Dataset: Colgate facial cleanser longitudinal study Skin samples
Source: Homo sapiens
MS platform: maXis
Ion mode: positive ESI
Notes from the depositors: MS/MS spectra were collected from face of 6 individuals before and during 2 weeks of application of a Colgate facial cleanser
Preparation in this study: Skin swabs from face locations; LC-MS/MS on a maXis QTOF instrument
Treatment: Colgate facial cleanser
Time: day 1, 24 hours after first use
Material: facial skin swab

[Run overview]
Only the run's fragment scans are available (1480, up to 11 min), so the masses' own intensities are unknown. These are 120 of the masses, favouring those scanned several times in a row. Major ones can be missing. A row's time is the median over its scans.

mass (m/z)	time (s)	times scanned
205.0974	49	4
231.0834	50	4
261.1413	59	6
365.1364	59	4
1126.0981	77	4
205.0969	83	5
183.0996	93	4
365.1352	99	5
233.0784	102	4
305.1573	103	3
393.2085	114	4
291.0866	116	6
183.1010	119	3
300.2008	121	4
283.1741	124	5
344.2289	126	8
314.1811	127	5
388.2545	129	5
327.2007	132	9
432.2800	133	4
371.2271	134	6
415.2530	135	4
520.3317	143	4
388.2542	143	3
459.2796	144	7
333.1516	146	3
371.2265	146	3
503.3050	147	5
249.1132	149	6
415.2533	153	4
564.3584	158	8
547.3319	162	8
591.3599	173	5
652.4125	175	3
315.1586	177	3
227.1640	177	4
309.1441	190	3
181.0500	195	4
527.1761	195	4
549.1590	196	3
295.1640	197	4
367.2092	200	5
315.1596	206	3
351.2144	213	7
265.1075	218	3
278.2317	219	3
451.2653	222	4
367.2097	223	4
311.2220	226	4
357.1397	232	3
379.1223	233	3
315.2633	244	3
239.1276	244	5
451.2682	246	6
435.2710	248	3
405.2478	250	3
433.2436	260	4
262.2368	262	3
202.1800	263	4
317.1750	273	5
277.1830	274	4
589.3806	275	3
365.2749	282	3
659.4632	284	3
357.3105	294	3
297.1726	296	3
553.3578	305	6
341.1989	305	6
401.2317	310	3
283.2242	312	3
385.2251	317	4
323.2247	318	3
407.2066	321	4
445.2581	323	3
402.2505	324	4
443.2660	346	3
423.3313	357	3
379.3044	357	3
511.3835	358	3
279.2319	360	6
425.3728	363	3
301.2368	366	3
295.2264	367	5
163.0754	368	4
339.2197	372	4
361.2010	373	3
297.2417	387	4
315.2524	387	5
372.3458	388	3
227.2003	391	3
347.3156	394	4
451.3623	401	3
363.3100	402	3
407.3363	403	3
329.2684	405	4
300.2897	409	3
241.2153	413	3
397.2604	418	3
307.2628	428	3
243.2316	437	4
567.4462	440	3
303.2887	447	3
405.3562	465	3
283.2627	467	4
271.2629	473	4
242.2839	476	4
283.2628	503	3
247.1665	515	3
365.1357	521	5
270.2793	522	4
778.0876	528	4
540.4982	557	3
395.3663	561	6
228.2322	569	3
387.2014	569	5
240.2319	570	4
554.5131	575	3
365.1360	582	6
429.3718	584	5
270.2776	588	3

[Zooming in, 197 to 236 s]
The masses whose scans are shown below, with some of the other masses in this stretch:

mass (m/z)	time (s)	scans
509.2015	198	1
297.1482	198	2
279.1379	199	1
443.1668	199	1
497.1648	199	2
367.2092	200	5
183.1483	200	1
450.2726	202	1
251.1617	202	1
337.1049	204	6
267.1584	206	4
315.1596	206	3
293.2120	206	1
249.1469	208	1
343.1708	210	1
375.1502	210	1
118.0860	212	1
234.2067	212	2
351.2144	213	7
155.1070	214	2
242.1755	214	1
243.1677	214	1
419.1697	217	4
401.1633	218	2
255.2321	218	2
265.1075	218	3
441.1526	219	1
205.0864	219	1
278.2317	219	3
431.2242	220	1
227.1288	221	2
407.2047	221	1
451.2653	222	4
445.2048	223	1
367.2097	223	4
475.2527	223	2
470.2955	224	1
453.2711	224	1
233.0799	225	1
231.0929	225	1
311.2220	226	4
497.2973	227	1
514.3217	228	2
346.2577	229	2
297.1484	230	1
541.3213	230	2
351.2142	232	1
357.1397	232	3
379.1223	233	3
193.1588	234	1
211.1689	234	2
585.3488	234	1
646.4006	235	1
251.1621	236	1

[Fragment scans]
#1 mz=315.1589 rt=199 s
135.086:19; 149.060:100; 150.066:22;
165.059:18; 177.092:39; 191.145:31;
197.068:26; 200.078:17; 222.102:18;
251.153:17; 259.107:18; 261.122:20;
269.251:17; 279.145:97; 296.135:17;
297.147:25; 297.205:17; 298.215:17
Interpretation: Ion C19H23O4+, likely [M+H]+ of C19H22O4; structure open. Much of the strong signal is not assigned to this ion.

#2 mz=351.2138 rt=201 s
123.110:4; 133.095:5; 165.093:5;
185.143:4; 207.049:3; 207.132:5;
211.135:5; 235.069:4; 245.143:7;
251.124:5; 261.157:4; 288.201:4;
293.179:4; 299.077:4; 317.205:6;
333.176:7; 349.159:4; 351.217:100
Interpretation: Ion formula probably C20H31O5+. A better scan would help confirm this.

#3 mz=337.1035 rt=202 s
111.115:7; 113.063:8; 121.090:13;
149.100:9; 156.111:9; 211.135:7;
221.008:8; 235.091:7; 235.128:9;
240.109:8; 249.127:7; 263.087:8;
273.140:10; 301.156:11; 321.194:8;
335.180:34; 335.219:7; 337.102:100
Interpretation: Ion formula probably C18H18NaO5+. Another ion of the same compound would help confirm this.

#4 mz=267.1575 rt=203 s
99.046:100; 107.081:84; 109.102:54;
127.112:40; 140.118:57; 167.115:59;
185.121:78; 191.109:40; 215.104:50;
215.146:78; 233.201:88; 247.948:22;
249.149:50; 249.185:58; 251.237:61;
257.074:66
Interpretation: Losses from the precursor: H2O to 249.149. Small ions: 109.102 C8H13+.

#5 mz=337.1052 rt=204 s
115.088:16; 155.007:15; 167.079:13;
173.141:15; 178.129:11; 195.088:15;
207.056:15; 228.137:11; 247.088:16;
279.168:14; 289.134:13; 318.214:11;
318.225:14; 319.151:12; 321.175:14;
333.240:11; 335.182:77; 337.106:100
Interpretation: Ion formula probably C18H18NaO5+. Another ion of the same compound would help confirm this. Much of the strong signal is not assigned to this ion.

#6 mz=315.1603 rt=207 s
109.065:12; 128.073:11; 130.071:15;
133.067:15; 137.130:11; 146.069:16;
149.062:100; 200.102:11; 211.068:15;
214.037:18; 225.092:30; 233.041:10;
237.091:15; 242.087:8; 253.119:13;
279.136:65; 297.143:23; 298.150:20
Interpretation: Composition C19H23O4+; not identified further. A better scan would help confirm this. Much of the strong signal is not assigned to this ion.

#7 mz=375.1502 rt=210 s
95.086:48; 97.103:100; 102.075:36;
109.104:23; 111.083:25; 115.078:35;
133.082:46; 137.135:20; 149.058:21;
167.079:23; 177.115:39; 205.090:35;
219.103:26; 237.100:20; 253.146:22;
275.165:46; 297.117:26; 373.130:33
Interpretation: Small ions: 95.086 C7H11+.

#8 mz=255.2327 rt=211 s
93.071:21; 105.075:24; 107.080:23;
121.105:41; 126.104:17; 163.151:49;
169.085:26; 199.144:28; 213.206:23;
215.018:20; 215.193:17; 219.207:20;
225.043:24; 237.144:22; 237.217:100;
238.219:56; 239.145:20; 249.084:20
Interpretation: Ion C16H31O2+, likely [M+H]+ of C16H30O2; structure open. Much of the strong signal is not assigned to this ion.

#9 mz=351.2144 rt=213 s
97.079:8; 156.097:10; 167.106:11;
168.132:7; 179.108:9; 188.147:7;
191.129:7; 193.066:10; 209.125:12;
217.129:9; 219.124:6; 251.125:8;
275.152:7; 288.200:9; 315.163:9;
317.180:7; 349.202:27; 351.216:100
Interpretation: Ion formula probably C20H31O5+. A better scan would help confirm this.

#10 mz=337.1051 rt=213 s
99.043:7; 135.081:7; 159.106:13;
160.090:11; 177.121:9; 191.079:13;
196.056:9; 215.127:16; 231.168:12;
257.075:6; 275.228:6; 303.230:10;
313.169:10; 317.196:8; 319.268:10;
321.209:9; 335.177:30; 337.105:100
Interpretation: Ion formula probably C18H18NaO5+. Another ion of the same compound would help confirm this.

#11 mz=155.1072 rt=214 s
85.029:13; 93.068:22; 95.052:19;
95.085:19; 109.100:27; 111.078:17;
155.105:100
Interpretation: Ion C9H15O2+, likely [M+H]+ of C9H14O2; structure open. Estimated probability 0.86.
Peaks: 85.029 C4H5O2+ (C5H10 lost); 95.085 C7H11+ (C2H4O2 lost); 109.100 C8H13+ (CH2O2 lost); 155.105 C9H15O2+ precursor

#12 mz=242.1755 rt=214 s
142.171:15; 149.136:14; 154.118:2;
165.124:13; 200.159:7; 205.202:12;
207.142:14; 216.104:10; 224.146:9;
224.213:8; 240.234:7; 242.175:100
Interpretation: Ion formula probably C13H24NO3+. A better scan would help confirm this.

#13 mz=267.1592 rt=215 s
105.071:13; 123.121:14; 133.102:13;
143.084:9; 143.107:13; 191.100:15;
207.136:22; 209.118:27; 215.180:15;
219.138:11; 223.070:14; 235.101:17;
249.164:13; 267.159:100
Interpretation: Ion formula probably C15H23O4+.

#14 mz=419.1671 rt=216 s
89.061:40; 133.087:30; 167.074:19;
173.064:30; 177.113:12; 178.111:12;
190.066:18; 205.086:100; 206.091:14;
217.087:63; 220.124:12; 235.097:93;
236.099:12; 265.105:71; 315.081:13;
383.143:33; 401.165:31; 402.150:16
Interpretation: Tentatively syringaresinol, COc1cc(C2OCC3C(c4cc(OC)c(O)c(OC)c4)OCC23)cc(OC)c1O or a related isomer (C22H26O8, [M+H]+). Estimated probability 0.55.
Possible structures for C22H26O8 [M+H]+ (probability): syringaresinol, COc1cc(C2OCC3C(c4cc(OC)c(O)c(OC)c4)OCC23)cc(OC)c1O, p=0.34; other, p=0.66
Peaks: 177.113 C8H17O4+; 205.086 C12H13O3+; 217.087 C13H13O3+; 235.097 C13H15O4+; 265.105 C14H17O5+

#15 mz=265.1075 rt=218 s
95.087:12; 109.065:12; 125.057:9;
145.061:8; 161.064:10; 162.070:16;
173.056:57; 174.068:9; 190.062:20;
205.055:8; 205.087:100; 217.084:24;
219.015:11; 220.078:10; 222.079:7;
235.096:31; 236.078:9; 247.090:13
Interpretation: Composition C14H17O5+; not identified further. A better scan would help confirm this.

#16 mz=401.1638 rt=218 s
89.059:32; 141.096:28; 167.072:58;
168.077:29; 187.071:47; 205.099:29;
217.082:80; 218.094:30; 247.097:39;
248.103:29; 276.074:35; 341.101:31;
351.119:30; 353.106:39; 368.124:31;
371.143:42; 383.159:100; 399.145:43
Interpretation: Small ions: 89.059 C4H9O2+.

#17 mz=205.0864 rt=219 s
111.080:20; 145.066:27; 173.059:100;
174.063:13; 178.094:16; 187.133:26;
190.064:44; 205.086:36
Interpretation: Ion formula probably C12H13O3+. A better scan would help confirm this.

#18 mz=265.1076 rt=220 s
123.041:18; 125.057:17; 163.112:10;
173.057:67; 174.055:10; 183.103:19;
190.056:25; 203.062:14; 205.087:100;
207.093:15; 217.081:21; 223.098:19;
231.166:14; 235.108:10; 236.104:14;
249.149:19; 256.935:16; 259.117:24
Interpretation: Ion formula probably C14H17O5+. A better scan would help confirm this.

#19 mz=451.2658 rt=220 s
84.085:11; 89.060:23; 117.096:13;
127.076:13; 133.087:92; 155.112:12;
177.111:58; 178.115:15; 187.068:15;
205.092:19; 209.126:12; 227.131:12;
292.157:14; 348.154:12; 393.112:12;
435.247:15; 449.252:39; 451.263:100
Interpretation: Small ions: 127.076 C7H11O2+, 89.060 C4H9O2+.

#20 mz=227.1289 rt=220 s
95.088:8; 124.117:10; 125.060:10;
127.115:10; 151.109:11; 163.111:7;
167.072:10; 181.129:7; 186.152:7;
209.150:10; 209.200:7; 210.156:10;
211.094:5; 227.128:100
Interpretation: Composition C12H19O4+; not identified further. A better scan would help confirm this.

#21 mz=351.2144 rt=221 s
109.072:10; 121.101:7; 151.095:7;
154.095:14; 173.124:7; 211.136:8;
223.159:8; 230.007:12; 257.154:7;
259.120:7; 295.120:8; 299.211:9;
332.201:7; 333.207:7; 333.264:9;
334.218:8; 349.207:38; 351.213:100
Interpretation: Ion formula probably C20H31O5+. A better scan would help confirm this.

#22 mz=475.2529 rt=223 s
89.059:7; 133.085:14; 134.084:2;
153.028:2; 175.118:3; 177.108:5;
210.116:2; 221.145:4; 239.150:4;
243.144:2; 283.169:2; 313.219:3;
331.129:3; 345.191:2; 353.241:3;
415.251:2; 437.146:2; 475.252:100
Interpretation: Ion formula probably C21H40NaO10+. Another ion of the same compound would help confirm this.

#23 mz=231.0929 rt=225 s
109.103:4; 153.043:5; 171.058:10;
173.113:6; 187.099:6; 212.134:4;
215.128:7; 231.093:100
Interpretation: Ion formula probably C13H15N2S+. A better scan would help confirm this.

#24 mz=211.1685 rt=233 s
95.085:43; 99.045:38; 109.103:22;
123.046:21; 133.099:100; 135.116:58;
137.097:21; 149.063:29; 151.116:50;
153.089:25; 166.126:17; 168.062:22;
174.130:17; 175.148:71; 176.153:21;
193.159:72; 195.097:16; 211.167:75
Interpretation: Losses from the precursor: H2O to 193.159, 2 H2O to 175.148. Small ions: 99.045 C5H7O2+, 95.085 C7H11+.

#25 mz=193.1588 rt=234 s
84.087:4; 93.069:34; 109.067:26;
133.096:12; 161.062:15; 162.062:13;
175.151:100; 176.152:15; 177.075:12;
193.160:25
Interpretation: Ion formula probably C13H21O+.

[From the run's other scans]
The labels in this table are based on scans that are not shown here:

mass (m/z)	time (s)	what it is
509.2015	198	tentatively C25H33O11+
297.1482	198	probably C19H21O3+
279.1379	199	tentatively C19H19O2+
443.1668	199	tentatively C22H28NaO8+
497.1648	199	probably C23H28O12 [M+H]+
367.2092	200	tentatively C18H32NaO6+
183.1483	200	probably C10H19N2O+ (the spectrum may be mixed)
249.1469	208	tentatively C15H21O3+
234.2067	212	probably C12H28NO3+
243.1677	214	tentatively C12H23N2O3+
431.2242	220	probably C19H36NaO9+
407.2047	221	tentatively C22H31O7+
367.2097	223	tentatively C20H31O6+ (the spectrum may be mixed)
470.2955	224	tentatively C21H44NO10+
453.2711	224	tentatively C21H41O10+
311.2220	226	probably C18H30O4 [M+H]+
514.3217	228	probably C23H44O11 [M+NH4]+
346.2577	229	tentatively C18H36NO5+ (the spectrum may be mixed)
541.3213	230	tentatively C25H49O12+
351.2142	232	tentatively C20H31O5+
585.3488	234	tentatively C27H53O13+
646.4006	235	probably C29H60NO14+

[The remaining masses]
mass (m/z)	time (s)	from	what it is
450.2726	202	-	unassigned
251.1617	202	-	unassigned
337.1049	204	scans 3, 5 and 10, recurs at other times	tentatively C18H18NaO5+ (perhaps background, or a peak's tail)
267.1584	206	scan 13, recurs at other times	tentatively C15H23O4+ (perhaps background, or a peak's tail)
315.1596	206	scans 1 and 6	probably C19H22O4 [M+H]+ (the spectrum may be mixed)
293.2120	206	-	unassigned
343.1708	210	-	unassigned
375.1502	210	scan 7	unassigned
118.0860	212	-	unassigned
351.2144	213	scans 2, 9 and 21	tentatively C20H31O5+
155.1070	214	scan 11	probably C9H14O2 [M+H]+
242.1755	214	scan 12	tentatively C13H24NO3+
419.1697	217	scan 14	tentatively syringaresinol or an isomer, C22H26O8 [M+H]+
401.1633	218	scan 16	unassigned
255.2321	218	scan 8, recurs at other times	probably C16H30O2 [M+H]+ (the spectrum may be mixed) (perhaps background, or a peak's tail)
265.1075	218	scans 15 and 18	probably C14H17O5+
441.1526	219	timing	probably [M+Na]+ of the molecule that gives 419.1697 (tentatively syringaresinol or an isomer)
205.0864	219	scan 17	tentatively C12H13O3+
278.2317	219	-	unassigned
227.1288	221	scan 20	probably C12H19O4+
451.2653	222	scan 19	unassigned
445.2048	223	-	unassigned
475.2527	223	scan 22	tentatively C21H40NaO10+
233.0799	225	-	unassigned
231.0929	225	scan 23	tentatively C13H15N2S+
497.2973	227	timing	probably [M+H]+ of the molecule that gives 514.3217 (C23H44O11)
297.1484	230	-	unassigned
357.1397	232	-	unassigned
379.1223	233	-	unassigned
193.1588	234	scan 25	tentatively C13H21O+
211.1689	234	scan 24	unassigned
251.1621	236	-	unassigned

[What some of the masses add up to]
- At 217 s, 2 masses probably come from one molecule, tentatively syringaresinol or an isomer (C22H26O8): 419.1697 [M+H]+ and 441.1526 [M+Na]+.
- At 228 s, 2 masses probably come from one molecule, C23H44O11: 514.3217 [M+NH4]+ and 497.2973 [M+H]+.